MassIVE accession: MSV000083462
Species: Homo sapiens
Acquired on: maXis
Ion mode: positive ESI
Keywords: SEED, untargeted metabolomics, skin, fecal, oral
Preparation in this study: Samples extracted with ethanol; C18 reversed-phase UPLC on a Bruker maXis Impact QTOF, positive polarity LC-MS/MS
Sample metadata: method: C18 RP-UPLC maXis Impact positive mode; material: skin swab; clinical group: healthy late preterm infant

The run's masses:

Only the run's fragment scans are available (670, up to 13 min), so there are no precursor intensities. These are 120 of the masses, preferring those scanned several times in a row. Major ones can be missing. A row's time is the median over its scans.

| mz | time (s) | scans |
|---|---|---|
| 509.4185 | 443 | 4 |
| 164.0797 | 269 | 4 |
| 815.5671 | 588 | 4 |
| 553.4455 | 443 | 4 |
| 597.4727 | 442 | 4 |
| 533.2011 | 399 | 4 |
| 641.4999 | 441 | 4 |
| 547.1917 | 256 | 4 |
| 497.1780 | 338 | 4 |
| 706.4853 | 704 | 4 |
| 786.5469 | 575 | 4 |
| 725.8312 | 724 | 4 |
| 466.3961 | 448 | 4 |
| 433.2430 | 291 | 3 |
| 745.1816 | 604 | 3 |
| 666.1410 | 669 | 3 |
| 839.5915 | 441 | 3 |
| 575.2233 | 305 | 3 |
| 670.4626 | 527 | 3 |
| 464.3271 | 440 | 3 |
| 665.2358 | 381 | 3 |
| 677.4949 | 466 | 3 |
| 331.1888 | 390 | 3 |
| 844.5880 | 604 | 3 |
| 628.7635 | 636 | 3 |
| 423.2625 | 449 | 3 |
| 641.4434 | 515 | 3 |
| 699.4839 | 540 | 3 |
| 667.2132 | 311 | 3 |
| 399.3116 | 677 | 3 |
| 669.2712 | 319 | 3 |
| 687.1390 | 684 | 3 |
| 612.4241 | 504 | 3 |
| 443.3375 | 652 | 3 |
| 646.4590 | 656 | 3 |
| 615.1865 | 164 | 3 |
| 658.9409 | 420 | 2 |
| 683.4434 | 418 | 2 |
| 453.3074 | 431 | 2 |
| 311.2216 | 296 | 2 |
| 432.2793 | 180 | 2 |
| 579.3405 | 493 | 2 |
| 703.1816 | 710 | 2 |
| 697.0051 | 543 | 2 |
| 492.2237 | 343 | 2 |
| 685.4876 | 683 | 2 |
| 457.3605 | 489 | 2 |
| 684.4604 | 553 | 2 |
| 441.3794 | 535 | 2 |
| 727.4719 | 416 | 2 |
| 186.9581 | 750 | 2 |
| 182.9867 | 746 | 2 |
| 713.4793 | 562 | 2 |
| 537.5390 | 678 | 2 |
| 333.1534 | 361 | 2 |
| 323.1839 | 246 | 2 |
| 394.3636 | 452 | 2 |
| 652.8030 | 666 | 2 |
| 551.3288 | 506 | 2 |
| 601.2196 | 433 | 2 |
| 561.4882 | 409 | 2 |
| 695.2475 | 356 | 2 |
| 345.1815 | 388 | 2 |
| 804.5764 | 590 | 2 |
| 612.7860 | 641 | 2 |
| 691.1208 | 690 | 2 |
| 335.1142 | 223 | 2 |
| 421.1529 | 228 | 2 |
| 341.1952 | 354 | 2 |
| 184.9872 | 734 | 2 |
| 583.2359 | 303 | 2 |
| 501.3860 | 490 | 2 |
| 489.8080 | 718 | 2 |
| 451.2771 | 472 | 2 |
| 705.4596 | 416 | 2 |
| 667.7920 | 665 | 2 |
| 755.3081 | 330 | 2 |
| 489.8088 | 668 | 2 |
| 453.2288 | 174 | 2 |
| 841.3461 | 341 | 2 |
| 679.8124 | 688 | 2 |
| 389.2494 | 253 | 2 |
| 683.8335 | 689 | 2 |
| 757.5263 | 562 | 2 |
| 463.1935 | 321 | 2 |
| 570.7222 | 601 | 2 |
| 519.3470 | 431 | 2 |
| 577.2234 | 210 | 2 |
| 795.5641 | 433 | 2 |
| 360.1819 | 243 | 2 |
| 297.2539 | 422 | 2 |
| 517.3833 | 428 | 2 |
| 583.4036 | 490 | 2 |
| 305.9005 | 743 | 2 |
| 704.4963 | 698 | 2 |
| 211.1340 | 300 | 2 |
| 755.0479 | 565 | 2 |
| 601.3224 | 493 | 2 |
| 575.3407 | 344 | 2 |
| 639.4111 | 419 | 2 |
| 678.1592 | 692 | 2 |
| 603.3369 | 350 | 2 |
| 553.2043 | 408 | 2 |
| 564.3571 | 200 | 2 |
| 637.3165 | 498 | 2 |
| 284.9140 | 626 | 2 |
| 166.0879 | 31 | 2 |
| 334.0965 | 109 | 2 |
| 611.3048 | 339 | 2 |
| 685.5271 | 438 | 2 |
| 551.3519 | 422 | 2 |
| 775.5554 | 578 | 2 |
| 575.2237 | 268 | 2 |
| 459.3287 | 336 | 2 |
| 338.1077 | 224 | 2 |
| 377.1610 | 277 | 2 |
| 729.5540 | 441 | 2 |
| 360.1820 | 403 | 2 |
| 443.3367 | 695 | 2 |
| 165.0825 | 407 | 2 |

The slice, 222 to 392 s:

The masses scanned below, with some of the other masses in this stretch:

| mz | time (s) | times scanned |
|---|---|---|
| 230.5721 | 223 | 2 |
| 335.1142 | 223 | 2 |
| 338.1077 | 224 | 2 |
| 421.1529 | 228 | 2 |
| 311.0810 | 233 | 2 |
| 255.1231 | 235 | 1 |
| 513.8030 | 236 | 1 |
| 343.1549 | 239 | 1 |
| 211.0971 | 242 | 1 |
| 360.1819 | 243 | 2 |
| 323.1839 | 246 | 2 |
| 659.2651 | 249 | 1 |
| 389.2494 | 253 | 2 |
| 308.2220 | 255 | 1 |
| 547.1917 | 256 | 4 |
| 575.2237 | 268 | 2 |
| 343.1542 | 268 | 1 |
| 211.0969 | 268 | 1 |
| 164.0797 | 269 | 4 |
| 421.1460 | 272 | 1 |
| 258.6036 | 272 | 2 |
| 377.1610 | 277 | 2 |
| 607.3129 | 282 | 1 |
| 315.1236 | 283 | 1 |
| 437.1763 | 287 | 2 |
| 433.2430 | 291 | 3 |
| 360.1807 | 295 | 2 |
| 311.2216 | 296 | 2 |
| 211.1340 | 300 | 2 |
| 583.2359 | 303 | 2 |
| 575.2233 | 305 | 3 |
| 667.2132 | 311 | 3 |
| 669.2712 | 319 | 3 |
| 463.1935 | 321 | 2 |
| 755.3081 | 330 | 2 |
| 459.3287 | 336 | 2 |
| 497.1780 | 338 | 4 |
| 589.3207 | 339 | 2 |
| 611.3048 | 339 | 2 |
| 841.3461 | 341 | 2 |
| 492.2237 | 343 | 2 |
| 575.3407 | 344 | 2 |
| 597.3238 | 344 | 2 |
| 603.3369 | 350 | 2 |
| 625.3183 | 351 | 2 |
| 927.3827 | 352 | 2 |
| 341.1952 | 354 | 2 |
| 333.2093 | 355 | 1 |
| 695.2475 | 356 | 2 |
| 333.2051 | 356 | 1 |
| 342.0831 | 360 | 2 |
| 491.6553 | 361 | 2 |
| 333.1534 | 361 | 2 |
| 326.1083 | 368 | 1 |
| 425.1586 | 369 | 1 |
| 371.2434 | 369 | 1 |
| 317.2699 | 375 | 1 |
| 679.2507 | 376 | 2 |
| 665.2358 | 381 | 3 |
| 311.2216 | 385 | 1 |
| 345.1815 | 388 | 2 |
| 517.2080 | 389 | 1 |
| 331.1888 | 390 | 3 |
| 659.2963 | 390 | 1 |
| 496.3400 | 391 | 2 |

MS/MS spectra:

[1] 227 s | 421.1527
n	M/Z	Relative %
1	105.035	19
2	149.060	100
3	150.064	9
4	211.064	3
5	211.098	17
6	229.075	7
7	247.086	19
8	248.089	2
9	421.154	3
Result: Ranked ion formulas (unconfirmed): C22H21N4O5+, score 0.16. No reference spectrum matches.

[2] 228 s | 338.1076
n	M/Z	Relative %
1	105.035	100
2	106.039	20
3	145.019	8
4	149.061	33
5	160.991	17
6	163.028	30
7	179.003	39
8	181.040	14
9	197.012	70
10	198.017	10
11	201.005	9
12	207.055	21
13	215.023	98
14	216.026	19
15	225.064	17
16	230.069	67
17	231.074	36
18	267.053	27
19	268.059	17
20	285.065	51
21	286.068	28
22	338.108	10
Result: Tentative composition C18H18NaO5+. What was isolated is the M+1 isotope of that ion.

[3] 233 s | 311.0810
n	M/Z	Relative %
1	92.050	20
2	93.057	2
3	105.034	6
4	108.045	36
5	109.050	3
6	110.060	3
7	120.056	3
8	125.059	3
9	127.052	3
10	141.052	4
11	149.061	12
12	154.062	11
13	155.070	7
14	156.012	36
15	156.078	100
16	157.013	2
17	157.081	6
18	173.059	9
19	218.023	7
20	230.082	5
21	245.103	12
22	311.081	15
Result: Likely Sulfadimethoxine, COc1cc(NS(=O)(=O)c2ccc(N)cc2)nc(OC)n1 (C12H14N4O4S, [M+H]+). Estimated probability 0.78. Likely class: Benzene and substituted derivatives.
Peaks: 92.050: C6H6N+ | 105.034: C7H5O+ | 108.045: C6H6NO+ | 149.061: C9H9O2+ (C3H6N4O2S lost) | 154.062: C6H8N3O2+ (C6H7NO2S lost) | 155.070: C8H11O3+ (C4H4N4OS lost) | 156.012: C6H6NO2S+ (C6H9N3O2 lost) | 156.078: C6H10N3O2+ (C6H5NO2S lost) | 218.023: C6H8N3O4S+ (C6H7N lost) | 245.103: C12H13N4O2+ (H2O2S lost) | 311.081: C12H15N4O4S+ precursor
Possible structures for C12H14N4O4S [M+H]+ (probability): Sulfadimethoxine, COc1cc(NS(=O)(=O)c2ccc(N)cc2)nc(OC)n1 (0.78) | sulphamoprine, COc1cc(OC)nc(NS(=O)(=O)c2ccc(N)cc2)n1 (0.09) | Sulfadoxine, COc1ncnc(NS(=O)(=O)c2ccc(N)cc2)c1OC (0.05) | not listed (0.08)

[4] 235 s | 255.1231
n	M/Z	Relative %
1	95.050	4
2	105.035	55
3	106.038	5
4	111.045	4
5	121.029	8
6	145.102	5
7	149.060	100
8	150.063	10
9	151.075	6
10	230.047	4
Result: Likely 2-[2-(2-hydroxyethoxy)ethoxy]ethyl benzoate, O=C(OCCOCCOCCO)c1ccccc1 (C13H18O5, [M+H]+). Estimated probability 0.78. Likely class: Benzene and substituted derivatives.
Peaks: 95.050: C6H7O+ (C7H12O4 lost) | 105.035: C7H5O+ benzoyl | 111.045: C6H7O2+ (C7H12O3 lost) | 121.029: C7H5O2+ (C6H14O3 lost) | 145.102: C11H13+ (C2H6O5 lost) | 149.060: C9H9O2+ (C4H10O3 lost) | 151.075: C9H11O2+ (C4H8O3 lost)
Possible structures for C13H18O5 [M+H]+ (probability): 2-[2-(2-hydroxyethoxy)ethoxy]ethyl benzoate, O=C(OCCOCCOCCO)c1ccccc1 (0.78) | not listed (0.22)

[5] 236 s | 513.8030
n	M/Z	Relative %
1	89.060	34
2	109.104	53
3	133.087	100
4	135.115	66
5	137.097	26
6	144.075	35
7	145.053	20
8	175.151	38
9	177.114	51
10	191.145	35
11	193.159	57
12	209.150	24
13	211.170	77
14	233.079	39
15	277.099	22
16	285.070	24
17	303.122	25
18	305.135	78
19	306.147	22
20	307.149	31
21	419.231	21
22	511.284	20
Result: Fragments with one fitting formula: 144.075 C5H10N3O2+, 89.060 C4H9O2+. Possible markers: 89.060 (polyethylene glycol unit). Formula: undetermined. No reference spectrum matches.

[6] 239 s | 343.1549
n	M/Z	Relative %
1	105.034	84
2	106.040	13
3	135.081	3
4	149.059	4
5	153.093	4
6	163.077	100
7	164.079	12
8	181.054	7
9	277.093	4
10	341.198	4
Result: Tentatively Di(propylene glycol) dibenzoate, CC(COCC(C)OC(=O)c1ccccc1)OC(=O)c1ccccc1 (C20H22O5, [M+H]+). Estimated probability 0.60. Likely class: Benzene and substituted derivatives.
Peaks: 105.034: C7H5O+ | 163.077: C10H11O2+ (C10H12O3 lost)
Possible structures for C20H22O5 [M+H]+ (probability): Di(propylene glycol) dibenzoate, CC(COCC(C)OC(=O)c1ccccc1)OC(=O)c1ccccc1 (0.60) | 2-(2-benzoyloxypropoxy)propyl benzoate, CC(COC(=O)c1ccccc1)OCC(C)OC(=O)c1ccccc1 (0.11) | 3-(3-benzoyloxypropoxy)propyl benzoate, O=C(OCCCOCCCOC(=O)c1ccccc1)c1ccccc1 (0.10) | 2-(1-benzoyloxypropan-2-yloxy)propyl benzoate, CC(COC(=O)c1ccccc1)OC(C)COC(=O)c1ccccc1 (0.09) | not listed (0.10)

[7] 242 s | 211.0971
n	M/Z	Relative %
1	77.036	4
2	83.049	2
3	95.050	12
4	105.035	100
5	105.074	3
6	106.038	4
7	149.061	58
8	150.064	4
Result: Likely 2-(2-Hydroxyethoxy)ethyl benzoate, O=C(OCCOCCO)c1ccccc1 (C11H14O4, [M+H]+). Estimated probability 0.75. Likely class: Benzene and substituted derivatives.
Peaks: 95.050: C6H7O+ (C5H8O3 lost) | 105.035: C7H5O+ benzoyl | 149.061: C9H9O2+ (C2H6O2 lost)
Possible structures for C11H14O4 [M+H]+ (probability): 2-(2-Hydroxyethoxy)ethyl benzoate, O=C(OCCOCCO)c1ccccc1 (0.75) | not listed (0.25)

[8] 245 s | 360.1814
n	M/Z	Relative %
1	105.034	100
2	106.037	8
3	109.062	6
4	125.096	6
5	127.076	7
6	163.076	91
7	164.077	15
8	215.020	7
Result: Tentatively Di(propylene glycol) dibenzoate, CC(COCC(C)OC(=O)c1ccccc1)OC(=O)c1ccccc1 (C20H22O5, [M+NH4]+). Estimated probability 0.62. Likely class: Benzene and substituted derivatives.
Peaks: 105.034: C7H5O+ | 125.096: C8H13O+ | 127.076: C7H11O2+ | 163.076: C10H11O2+ (C10H15NO3 lost)
Possible structures for C20H22O5 [M+NH4]+ (probability): Di(propylene glycol) dibenzoate, CC(COCC(C)OC(=O)c1ccccc1)OC(=O)c1ccccc1 (0.62) | 2-(2-benzoyloxypropoxy)propyl benzoate, CC(COC(=O)c1ccccc1)OCC(C)OC(=O)c1ccccc1 (0.14) | 2-(1-benzoyloxypropan-2-yloxy)propyl benzoate, CC(COC(=O)c1ccccc1)OC(C)COC(=O)c1ccccc1 (0.06) | 3-(3-benzoyloxypropoxy)propyl benzoate, O=C(OCCCOCCCOC(=O)c1ccccc1)c1ccccc1 (0.04) | not listed (0.14)

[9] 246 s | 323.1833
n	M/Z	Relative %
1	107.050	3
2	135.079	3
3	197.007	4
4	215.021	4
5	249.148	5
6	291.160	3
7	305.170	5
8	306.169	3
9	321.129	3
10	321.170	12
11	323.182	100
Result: Likely formula C16H28O5 ([M+Na]+, ion C16H28NaO5+).

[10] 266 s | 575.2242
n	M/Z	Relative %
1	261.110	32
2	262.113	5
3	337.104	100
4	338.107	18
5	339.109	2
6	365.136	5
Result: Tentative composition C31H36NaO9+. Estimated probability 0.60.

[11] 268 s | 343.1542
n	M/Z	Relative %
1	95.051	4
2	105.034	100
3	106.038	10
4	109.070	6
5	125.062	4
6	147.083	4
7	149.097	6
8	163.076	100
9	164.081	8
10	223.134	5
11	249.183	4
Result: Tentatively Di(propylene glycol) dibenzoate, CC(COCC(C)OC(=O)c1ccccc1)OC(=O)c1ccccc1 (C20H22O5, [M+H]+). Estimated probability 0.60. Likely class: Benzene and substituted derivatives.
Peaks: 95.051: C6H7O+ | 105.034: C7H5O+ | 149.097: C10H13O+ (C10H10O4 lost) | 163.076: C10H11O2+ (C10H12O3 lost) | 223.134: C13H19O3+ (C7H4O2 lost)
Possible structures for C20H22O5 [M+H]+ (probability): Di(propylene glycol) dibenzoate, CC(COCC(C)OC(=O)c1ccccc1)OC(=O)c1ccccc1 (0.60) | 2-(2-benzoyloxypropoxy)propyl benzoate, CC(COC(=O)c1ccccc1)OCC(C)OC(=O)c1ccccc1 (0.11) | 3-(3-benzoyloxypropoxy)propyl benzoate, O=C(OCCCOCCCOC(=O)c1ccccc1)c1ccccc1 (0.10) | 2-(1-benzoyloxypropan-2-yloxy)propyl benzoate, CC(COC(=O)c1ccccc1)OC(C)COC(=O)c1ccccc1 (0.09) | not listed (0.10)

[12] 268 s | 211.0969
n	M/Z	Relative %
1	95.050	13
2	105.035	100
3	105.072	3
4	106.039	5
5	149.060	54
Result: Likely 2-(2-Hydroxyethoxy)ethyl benzoate, O=C(OCCOCCO)c1ccccc1 (C11H14O4, [M+H]+). Estimated probability 0.75. Likely class: Benzene and substituted derivatives.
Peaks: 95.050: C6H7O+ (C5H8O3 lost) | 105.035: C7H5O+ benzoyl | 149.060: C9H9O2+ (C2H6O2 lost)
Possible structures for C11H14O4 [M+H]+ (probability): 2-(2-Hydroxyethoxy)ethyl benzoate, O=C(OCCOCCO)c1ccccc1 (0.75) | not listed (0.25)

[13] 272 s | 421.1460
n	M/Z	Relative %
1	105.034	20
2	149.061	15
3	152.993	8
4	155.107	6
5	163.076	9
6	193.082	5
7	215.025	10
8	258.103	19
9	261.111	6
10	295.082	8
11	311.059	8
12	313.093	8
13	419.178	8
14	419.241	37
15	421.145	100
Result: Tentative composition C19H26NaO9+. A better scan would help confirm this. Estimated probability 0.74.
Peaks: 105.034: C7H5O+ | 149.061: C9H9O2+ | 155.107: C9H15O2+ | 163.076: C10H11O2+ | 193.082: C9H14NaO3+ | 421.145: C19H26NaO9+ precursor

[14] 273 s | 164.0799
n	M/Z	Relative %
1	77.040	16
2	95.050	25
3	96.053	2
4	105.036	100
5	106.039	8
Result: Tentative composition C10H11O2+. What was isolated is the M+1 isotope of that ion.

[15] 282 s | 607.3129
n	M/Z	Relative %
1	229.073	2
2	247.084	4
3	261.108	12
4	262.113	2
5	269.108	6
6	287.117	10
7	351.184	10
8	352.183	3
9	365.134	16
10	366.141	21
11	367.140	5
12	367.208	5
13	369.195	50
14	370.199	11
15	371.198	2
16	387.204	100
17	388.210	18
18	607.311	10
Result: Likely formula C33H42N4O7 ([M+H]+, ion C33H43N4O7+). A better scan would help confirm this. Estimated probability 0.72.
Peaks: 261.108: C10H17N2O6+ | 365.134: C17H21N2O7+ | 607.311: C33H43N4O7+ precursor

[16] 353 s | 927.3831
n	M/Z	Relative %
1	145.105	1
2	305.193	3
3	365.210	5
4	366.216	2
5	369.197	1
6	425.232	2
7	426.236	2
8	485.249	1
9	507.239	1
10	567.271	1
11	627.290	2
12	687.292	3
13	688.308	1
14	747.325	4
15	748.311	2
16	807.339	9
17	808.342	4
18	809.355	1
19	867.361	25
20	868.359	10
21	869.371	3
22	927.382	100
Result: Mass differences fit C2H4O2 to 867.361, C6H12O6 to 747.325. Formula: undetermined. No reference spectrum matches.

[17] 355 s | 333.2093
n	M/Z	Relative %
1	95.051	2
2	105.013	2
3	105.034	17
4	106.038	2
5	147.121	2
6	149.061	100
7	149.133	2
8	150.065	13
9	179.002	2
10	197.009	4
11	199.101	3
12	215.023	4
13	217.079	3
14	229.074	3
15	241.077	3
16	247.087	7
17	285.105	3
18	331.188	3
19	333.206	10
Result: Tentative composition C20H29O4+. The call may need more than this one scan. Estimated probability 0.53.
Peaks: 105.034: C7H5O+ | 149.061: C9H9O2+ (C11H20O2 lost) | 333.206: C20H29O4+ precursor

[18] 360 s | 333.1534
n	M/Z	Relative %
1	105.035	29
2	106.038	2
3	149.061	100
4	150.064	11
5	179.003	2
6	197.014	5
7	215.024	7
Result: Tentatively Diethylene glycol dibenzoate, O=C(OCCOCCOC(=O)c1ccccc1)c1ccccc1 (C18H18O5, [M+NH4]+). What was isolated is the M+1 isotope of that ion. Estimated probability 0.64.

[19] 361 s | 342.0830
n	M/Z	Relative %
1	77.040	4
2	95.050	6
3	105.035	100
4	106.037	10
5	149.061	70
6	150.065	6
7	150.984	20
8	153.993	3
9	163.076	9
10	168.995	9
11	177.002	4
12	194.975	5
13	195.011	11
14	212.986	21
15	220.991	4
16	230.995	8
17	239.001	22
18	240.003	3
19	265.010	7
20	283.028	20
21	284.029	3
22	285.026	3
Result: Probably not a sample metabolite as such: calcium adduct ion, CaC17H19N2OCl+. Estimated probability 0.55.

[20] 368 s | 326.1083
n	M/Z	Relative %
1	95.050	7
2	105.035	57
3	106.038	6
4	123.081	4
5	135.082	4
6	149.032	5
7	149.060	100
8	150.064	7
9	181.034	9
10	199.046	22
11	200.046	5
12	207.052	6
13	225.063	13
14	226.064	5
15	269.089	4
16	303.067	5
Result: Formula: undetermined. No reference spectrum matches.

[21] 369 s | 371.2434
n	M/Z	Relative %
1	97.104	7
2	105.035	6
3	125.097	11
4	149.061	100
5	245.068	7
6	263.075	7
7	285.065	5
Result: Tentative composition C20H35O6+. Another ion of the same compound would help confirm this. Estimated probability 0.51.
Peaks: 105.035: C7H5O+ | 125.097: C8H13O+ | 149.061: C9H9O2+

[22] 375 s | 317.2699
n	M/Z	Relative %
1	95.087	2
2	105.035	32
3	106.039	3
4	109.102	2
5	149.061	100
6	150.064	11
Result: Likely formula C18H36O4 ([M+H]+, ion C18H37O4+).

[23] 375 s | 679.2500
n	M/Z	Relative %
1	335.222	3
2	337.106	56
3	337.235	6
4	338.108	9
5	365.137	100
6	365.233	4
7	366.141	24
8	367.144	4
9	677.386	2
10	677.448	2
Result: Likely formula C19H20O5 ([2M+Na]+, ion C38H40NaO10+). Another ion of the same compound would help confirm this. Estimated probability 0.78.

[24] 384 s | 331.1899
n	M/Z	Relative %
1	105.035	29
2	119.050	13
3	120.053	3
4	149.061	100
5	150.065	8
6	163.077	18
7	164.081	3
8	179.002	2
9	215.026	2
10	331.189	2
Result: Tentatively 2-(2-heptoxyethoxy)ethyl benzoate, CCCCCCCOCCOCCOC(=O)c1ccccc1 (C18H28O4, [M+Na]+). Estimated probability 0.58.
Peaks: 105.035: C7H5O+ | 119.050: C8H7O+ | 149.061: C9H9O2+ (C9H19NaO2 lost) | 163.077: C10H11O2+ (C8H17NaO2 lost) | 331.189: C18H28NaO4+ precursor
Possible structures for C18H28O4 [M+Na]+ (probability): 2-(2-heptoxyethoxy)ethyl benzoate, CCCCCCCOCCOCCOC(=O)c1ccccc1 (0.58) | not listed (0.42)

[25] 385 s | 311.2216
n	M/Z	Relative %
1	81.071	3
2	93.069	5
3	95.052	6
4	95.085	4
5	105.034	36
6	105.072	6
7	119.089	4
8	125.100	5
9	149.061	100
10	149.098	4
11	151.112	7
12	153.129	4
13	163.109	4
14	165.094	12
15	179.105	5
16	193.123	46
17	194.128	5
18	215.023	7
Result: Likely formula C18H30O4 ([M+H]+, ion C18H31O4+). A better scan would help confirm this. Estimated probability 0.71.
Peaks: 93.069: C7H9+ | 95.085: C7H11+ | 105.034: C7H5O+ | 105.072: C8H9+ | 149.061: C9H9O2+ | 151.112: C10H15O+ (C8H16O3 lost) | 179.105: C11H15O2+ (C7H16O2 lost) | 193.123: C12H17O2+ (C6H14O2 lost)

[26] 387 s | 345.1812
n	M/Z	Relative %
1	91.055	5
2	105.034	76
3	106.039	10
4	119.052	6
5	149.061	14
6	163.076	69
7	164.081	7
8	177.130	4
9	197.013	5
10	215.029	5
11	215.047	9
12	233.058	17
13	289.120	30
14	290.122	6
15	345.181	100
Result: Likely formula C15H31O5P ([M+Na]+, ion C15H31NaO5P+). Estimated probability 0.72. Likely class: Organic phosphonic acids and derivatives. A better scan would help confirm this.
Peaks: 91.055: C7H7+ | 105.034: C7H5O+ | 149.061: C9H9O2+ | 163.076: C10H11O2+ | 233.058: C7H15NaO5P+ (C8H16 lost) | 289.120: C11H23NaO5P+ (C4H8 lost) | 345.181: C15H31NaO5P+ precursor
Possible structures for C15H31O5P [M+Na]+ (probability): butyl 3-dibutoxyphosphorylpropanoate, CCCCOC(=O)CCP(=O)(OCCCC)OCCCC (0.33) | butyl 2-dibutoxyphosphorylpropanoate, CCCCOC(=O)C(C)P(=O)(OCCCC)OCCCC (0.05) | not listed (0.62)

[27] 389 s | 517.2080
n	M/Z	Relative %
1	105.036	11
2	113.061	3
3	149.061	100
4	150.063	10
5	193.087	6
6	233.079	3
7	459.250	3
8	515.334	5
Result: Tentative composition C27H33O10+. Estimated probability 0.90. Likely class: Benzene and substituted derivatives.
Peaks: 149.061: C9H9O2+ | 193.087: C11H13O3+
Possible structures for C27H32O10 [M+H]+ (probability): O=C(CCCC(=O)OCCOCCOC(=O)c1ccccc1)OCCOCCOC(=O)c1ccccc1 (in silico) (0.15) | CC(C)(C(=O)OCCOCCOC(=O)c1ccccc1)C(=O)OCCOCCOC(=O)c1ccccc1 (in silico) (0.03) | not listed (0.82)

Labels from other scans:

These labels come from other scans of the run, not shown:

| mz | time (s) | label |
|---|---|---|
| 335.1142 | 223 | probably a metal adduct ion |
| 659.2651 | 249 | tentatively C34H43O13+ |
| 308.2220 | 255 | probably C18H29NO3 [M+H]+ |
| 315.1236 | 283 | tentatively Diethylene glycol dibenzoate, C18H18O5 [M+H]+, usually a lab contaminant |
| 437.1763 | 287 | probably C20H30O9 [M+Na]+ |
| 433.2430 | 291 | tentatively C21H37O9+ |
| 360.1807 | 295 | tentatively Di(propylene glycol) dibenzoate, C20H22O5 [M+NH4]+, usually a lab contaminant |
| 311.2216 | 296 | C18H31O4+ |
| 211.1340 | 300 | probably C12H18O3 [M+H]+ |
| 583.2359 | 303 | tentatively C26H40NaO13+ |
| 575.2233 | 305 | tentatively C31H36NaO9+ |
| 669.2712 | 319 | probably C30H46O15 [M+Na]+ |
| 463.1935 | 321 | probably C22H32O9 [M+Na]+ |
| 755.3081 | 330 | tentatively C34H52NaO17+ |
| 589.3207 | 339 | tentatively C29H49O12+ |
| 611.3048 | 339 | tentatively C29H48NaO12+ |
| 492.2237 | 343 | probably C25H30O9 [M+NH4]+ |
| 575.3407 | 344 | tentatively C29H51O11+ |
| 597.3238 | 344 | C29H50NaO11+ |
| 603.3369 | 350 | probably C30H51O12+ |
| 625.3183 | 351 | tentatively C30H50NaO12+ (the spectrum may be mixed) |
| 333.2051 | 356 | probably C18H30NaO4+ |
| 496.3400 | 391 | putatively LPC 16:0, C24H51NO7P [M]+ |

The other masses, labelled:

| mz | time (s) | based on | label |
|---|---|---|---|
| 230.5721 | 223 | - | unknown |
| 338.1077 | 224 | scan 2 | perhaps an isotope peak of C18H18NaO5+ |
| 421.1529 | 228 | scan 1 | unknown |
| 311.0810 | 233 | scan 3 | likely Sulfadimethoxine, C12H14N4O4S [M+H]+, often an added standard |
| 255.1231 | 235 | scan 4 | likely 2-[2-(2-hydroxyethoxy)ethoxy]ethyl benzoate, C13H18O5 [M+H]+, usually a lab contaminant |
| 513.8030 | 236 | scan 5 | unknown |
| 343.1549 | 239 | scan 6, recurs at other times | tentatively Di(propylene glycol) dibenzoate, C20H22O5 [M+H]+, usually a lab contaminant (perhaps background, or a peak's tail) |
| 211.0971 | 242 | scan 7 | likely 2-(2-Hydroxyethoxy)ethyl benzoate, C11H14O4 [M+H]+, usually a lab contaminant |
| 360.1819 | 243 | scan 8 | tentatively Di(propylene glycol) dibenzoate, C20H22O5 [M+NH4]+, usually a lab contaminant |
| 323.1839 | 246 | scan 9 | probably C16H28O5 [M+Na]+ |
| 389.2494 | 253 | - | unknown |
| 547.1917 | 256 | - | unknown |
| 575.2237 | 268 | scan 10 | tentatively C31H36NaO9+ |
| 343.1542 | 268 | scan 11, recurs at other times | tentatively Di(propylene glycol) dibenzoate, C20H22O5 [M+H]+, usually a lab contaminant (perhaps background, or a peak's tail) |
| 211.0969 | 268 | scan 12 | likely 2-(2-Hydroxyethoxy)ethyl benzoate, C11H14O4 [M+H]+, usually a lab contaminant |
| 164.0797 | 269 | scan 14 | perhaps an isotope peak of C10H11O2+ |
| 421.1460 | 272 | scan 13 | tentatively C19H26NaO9+ |
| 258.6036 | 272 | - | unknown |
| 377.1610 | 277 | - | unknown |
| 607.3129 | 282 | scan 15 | probably C33H42N4O7 [M+H]+ |
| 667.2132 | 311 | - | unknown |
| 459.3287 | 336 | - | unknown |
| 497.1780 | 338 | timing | probably [M+Na]+ of the molecule that gives 492.2237 (C25H30O9) |
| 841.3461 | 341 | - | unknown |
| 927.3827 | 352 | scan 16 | unknown |
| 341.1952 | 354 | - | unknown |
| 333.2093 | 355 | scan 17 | tentatively C20H29O4+ |
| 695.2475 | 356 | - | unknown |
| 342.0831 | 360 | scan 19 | probably a calcium adduct ion |
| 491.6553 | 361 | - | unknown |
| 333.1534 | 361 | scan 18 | perhaps an isotope peak of C18H22NO5+ |
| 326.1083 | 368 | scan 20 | unknown |
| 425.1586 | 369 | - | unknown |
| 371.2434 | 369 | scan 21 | tentatively C20H35O6+ |
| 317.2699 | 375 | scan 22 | probably C18H36O4 [M+H]+ |
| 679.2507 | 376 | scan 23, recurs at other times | probably C19H20O5 [2M+Na]+ (perhaps background, or a peak's tail) |
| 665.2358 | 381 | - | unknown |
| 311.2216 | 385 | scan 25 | probably C18H30O4 [M+H]+ |
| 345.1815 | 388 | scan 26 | probably C15H31O5P [M+Na]+ |
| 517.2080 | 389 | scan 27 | tentatively C27H33O10+ |
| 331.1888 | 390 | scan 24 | tentatively 2-(2-heptoxyethoxy)ethyl benzoate, C18H28O4 [M+Na]+, usually a lab contaminant |
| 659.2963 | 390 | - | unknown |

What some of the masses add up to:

- At 343 s, 2 masses probably come from one molecule, C25H30O9: 492.2237 [M+NH4]+ and 497.1780 [M+Na]+.